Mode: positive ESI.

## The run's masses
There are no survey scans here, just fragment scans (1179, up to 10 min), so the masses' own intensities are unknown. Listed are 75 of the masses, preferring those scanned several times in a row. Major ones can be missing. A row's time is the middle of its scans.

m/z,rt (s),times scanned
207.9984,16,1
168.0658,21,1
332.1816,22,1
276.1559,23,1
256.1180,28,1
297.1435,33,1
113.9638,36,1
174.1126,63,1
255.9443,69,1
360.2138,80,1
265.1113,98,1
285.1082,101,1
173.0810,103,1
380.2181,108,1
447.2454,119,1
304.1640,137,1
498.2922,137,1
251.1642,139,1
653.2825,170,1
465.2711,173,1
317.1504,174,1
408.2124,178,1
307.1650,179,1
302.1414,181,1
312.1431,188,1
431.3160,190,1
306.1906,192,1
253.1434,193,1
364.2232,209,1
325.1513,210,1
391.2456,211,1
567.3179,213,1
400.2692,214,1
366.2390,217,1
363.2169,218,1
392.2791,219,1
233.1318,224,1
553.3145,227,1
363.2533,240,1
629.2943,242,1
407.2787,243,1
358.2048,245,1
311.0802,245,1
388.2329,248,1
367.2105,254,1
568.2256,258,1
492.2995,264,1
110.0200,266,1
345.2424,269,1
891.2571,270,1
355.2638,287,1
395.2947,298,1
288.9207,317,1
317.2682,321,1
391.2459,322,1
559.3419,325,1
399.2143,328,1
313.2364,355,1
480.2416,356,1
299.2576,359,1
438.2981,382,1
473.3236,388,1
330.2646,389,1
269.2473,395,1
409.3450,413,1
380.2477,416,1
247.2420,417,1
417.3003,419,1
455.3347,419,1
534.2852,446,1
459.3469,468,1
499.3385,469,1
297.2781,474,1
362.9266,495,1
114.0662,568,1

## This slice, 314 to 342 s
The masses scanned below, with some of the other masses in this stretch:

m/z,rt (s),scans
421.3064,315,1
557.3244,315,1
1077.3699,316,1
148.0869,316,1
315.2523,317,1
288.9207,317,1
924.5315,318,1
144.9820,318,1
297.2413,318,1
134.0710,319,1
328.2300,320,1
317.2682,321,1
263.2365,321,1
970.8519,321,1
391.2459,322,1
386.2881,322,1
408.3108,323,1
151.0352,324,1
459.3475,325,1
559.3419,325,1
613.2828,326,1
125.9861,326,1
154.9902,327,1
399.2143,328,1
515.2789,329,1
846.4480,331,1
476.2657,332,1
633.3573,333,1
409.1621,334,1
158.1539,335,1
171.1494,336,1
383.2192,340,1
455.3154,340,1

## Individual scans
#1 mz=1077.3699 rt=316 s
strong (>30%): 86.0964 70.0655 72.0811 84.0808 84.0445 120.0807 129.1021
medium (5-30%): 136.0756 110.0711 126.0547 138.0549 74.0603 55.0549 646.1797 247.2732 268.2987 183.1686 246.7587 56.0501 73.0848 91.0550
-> Fragments with one fitting formula: 120.0807 C8H10N+, 110.0711 C5H8N3+, 91.0550 C7H7+, 86.0964 C5H12N+, 84.0808 C5H10N+, 84.0445 C4H6NO+, 74.0603 C3H8NO+, 72.0811 C4H10N+, 70.0655 C4H8N+, 56.0501 C3H6N+, 55.0549 C4H7+. Often a marker: 120.0807 (phenylalanine immonium), 86.0964 (leucine or isoleucine immonium), 84.0808 (lysine or pipecolate immonium); isomers are possible. No formula scored well. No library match.

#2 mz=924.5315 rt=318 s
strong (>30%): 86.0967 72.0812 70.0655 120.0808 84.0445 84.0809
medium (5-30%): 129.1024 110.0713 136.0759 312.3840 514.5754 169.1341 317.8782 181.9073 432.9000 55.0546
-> Fragments with one fitting formula: 169.1341 C9H17N2O+, 136.0759 C8H10NO+, 129.1024 C6H13N2O+, 120.0808 C8H10N+, 110.0713 C5H8N3+, 86.0967 C5H12N+, 84.0809 C5H10N+, 84.0445 C4H6NO+, 72.0812 C4H10N+, 70.0655 C4H8N+, 55.0546 C4H7+. Often a marker: 120.0808 (phenylalanine immonium), 110.0713 (histidine immonium), 86.0967 (leucine or isoleucine immonium); isomers are possible. No formula scored well. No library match.

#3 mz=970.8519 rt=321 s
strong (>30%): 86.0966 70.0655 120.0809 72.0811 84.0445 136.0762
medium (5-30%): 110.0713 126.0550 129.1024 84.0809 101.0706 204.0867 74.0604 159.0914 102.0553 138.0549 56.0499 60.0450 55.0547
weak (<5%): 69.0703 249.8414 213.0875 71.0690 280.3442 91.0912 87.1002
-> Fragments with one fitting formula: 159.0914 C10H11N2+, 136.0762 C8H10NO+, 129.1024 C6H13N2O+, 120.0809 C8H10N+, 110.0713 C5H8N3+, 102.0553 C4H8NO2+, 101.0706 C4H9N2O+, 86.0966 C5H12N+, 84.0809 C5H10N+, 84.0445 C4H6NO+, 74.0604 C3H8NO+, 72.0811 C4H10N+, 70.0655 C4H8N+, 60.0450 C2H6NO+, 56.0499 C3H6N+, 55.0547 C4H7+. Often a marker: 136.0762 (tyrosine immonium), 120.0809 (phenylalanine immonium), 110.0713 (histidine immonium); isomers are possible. No formula scored well. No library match.

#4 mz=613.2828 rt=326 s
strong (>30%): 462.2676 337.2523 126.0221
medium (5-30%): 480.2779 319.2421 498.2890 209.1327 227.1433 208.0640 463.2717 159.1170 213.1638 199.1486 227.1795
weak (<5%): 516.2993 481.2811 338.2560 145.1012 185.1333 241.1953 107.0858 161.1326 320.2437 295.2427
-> Tentatively 3-Sulfocholyltaurine, CC(CCC(=O)NCCS(=O)(=O)O)C1CCC2C3C(O)CC4CC(OS(=O)(=O)O)CCC4(C)C3CC(O)C12C or a related isomer (C26H45NO10S2, [M+NH4]+).
Assigned peaks: 126.0221: C2H8NO3S+; 145.1012: C11H13+; 159.1170: C12H15+; 199.1486: C15H19+; 208.0640: C7H14NO4S+; 213.1638: C16H21+; 227.1433: C16H19O+; 227.1795: C17H23+; 516.2993: C26H46NO7S+ (H3NO3S lost)
Structure candidates for C26H45NO10S2 [M+NH4]+, most likely first: 3-Sulfocholyltaurine, CC(CCC(=O)NCCS(=O)(=O)O)C1CCC2C3C(O)CC4CC(OS(=O)(=O)O)CCC4(C)C3CC(O)C12C: 28%; CC(CCC(=O)NCCS(=O)(=O)O)C1CCC2C3C(OS(=O)(=O)O)CC4CC(O)CCC4(C)C3CC(O)C12C: 14%; CC(CCC(=O)NCCS(=O)(=O)O)C1CCC2C3C(O)CC4CC(O)CCC4(C)C3CC(OS(=O)(=O)O)C12C (in silico): 3%; not listed: 55%

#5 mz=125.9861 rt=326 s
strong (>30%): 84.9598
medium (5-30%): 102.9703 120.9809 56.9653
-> Likely calcium adduct ion: CaC3H4NO2+.

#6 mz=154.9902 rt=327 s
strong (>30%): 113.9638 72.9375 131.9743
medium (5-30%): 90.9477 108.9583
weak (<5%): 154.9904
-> Likely inorganic or metal-containing ion.

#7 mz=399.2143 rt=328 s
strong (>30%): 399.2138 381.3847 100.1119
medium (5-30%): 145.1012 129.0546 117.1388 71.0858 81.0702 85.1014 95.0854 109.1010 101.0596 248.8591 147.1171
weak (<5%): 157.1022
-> Fragments with one fitting formula: 157.1022 C12H13+, 147.1171 C11H15+, 145.1012 C11H13+, 117.1388 C6H17N2+, 109.1010 C8H13+, 100.1119 C6H14N+, 95.0854 C7H11+, 85.1014 C6H13+, 81.0702 C6H9+, 71.0858 C5H11+. No formula scored well. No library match.

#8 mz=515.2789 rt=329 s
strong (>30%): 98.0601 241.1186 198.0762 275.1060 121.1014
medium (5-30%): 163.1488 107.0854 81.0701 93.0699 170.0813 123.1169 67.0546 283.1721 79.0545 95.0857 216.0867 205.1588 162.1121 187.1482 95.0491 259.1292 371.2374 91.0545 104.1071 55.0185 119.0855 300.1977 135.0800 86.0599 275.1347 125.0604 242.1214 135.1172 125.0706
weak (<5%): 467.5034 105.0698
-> Fragments with one fitting formula: 163.1488 C12H19+, 135.1172 C10H15+, 125.0604 C7H9O2+, 123.1169 C9H15+, 121.1014 C9H13+, 119.0855 C9H11+, 107.0854 C8H11+, 104.1071 C5H14NO+, 95.0857 C7H11+, 93.0699 C7H9+, 91.0545 C7H7+, 86.0599 C4H8NO+, 81.0701 C6H9+, 79.0545 C6H7+, 67.0546 C5H7+, 55.0185 C3H3O+. Formula candidates: C25H43N2O7S+ 0.16. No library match.

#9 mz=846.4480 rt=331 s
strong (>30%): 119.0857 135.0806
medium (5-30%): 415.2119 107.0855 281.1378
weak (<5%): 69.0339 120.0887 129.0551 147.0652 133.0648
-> Fragments with one fitting formula: 119.0857 C9H11+, 107.0855 C8H11+. No formula scored well. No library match.

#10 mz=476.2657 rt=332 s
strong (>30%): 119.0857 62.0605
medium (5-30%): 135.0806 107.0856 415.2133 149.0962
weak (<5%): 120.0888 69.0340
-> Fragments with one fitting formula: 135.0806 C9H11O+, 119.0857 C9H11+, 107.0856 C8H11+, 62.0605 C2H8NO+. Formula candidates: C26H38NO7+ 0.42. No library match.

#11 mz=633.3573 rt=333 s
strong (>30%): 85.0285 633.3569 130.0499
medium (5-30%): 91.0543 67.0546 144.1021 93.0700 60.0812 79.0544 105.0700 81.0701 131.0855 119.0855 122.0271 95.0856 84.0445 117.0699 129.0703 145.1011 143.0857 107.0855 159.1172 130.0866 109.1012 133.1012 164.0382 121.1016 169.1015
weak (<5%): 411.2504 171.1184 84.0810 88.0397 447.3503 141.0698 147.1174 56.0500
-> Fragments with one fitting formula: 169.1015 C13H13+, 159.1172 C12H15+, 145.1011 C11H13+, 144.1021 C7H14NO2+, 143.0857 C11H11+, 133.1012 C10H13+, 131.0855 C10H11+, 130.0866 C6H12NO2+, 130.0499 C5H8NO3+, 129.0703 C10H9+, 121.1016 C9H13+, 119.0855 C9H11+, 117.0699 C9H9+, 109.1012 C8H13+, 107.0855 C8H11+, 105.0700 C8H9+, 95.0856 C7H11+, 93.0700 C7H9+, 91.0543 C7H7+, 85.0285 C4H5O2+, 84.0445 C4H6NO+, 81.0701 C6H9+, 79.0544 C6H7+, 67.0546 C5H7+, 60.0812 C3H10N+. Often a marker: 91.0543 (benzyl or tropylium), 85.0285 (the acylcarnitine marker); isomers are possible. Formula candidates: C34H53N2O7S+ 0.16. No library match.

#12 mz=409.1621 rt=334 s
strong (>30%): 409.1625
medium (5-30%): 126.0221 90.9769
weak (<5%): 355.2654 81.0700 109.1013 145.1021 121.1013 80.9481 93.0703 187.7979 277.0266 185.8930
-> The ion is C22H26NaO6+. This ion alone may not settle the call.

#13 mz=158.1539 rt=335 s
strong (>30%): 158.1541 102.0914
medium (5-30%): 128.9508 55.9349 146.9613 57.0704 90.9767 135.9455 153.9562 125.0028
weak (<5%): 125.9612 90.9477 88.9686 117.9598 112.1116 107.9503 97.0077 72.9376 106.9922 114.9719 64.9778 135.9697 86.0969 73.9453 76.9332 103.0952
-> C9H20NO+; most likely C9H19NO as [M+H]+. No structure assigned.

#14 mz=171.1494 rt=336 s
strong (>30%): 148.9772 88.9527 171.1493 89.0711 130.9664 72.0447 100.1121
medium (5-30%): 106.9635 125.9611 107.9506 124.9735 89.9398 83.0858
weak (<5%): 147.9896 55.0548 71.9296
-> C9H19N2O+; most likely C9H18N2O as [M+H]+. No structure assigned. Much of the strong signal is not assigned to this ion.

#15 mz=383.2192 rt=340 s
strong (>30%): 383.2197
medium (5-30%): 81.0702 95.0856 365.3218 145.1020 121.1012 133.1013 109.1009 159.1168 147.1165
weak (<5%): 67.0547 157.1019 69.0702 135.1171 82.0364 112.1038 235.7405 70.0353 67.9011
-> Best ion formula, uncertain: C22H32NaO4+.
Assigned peaks: 67.0547: C5H7+; 69.0702: C5H9+; 81.0702: C6H9+; 95.0856: C7H11+; 109.1009: C8H13+; 121.1012: C9H13+; 133.1013: C10H13+; 135.1171: C10H15+; 145.1020: C11H13+; 147.1165: C11H15+; 157.1019: C12H13+; 159.1168: C12H15+; 383.2197: C22H32NaO4+ (precursor)
Structure candidates for C22H32O4 [M+Na]+, most likely first: CC(=O)OCC1=CC2CC3C4=C(C(C)C)CCC4(C)CCC3(C)C1(O)O2: 8%; CC(=O)OCC1=CC2(O)OC1CC1C3=C(C(C)C)CCC3(C)CCC12C: 6%; not listed: 86%

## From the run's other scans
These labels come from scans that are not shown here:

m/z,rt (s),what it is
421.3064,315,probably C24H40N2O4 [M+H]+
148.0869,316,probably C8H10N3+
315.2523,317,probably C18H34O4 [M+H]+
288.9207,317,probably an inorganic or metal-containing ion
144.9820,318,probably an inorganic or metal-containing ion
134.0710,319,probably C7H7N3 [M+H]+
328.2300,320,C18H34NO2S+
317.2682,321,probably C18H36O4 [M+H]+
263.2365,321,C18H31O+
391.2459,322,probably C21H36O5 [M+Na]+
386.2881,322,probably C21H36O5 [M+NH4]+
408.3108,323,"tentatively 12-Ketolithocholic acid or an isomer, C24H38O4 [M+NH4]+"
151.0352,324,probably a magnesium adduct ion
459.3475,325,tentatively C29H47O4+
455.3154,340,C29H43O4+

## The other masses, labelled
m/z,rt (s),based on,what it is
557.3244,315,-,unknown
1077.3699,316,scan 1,unknown
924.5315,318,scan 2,unknown
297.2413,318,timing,probably [M+H-H2O]+ of the molecule that gives 315.2523 (C18H34O4)
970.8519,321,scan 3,unknown
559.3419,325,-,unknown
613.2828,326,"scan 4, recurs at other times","tentatively 3-Sulfocholyltaurine or an isomer, C26H45NO10S2 [M+NH4]+ (perhaps background, or a peak's tail)"
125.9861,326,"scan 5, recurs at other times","probably a calcium adduct ion (perhaps background, or a peak's tail)"
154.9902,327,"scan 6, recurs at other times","probably an inorganic or metal-containing ion (perhaps background, or a peak's tail)"
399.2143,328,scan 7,unknown
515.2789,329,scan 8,unknown
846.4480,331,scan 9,unknown
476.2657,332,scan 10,unknown
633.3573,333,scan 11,unknown
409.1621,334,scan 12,probably C22H26NaO6+
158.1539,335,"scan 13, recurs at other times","probably C9H19NO [M+H]+ (perhaps background, or a peak's tail)"
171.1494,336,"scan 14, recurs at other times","probably C9H18N2O [M+H]+ (the spectrum may be mixed) (perhaps background, or a peak's tail)"
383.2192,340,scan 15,tentatively C22H32NaO4+

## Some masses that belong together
- At 317 s, 2 masses probably come from one molecule, C18H34O4: 315.2523 [M+H]+ and 297.2413 [M+H-H2O]+.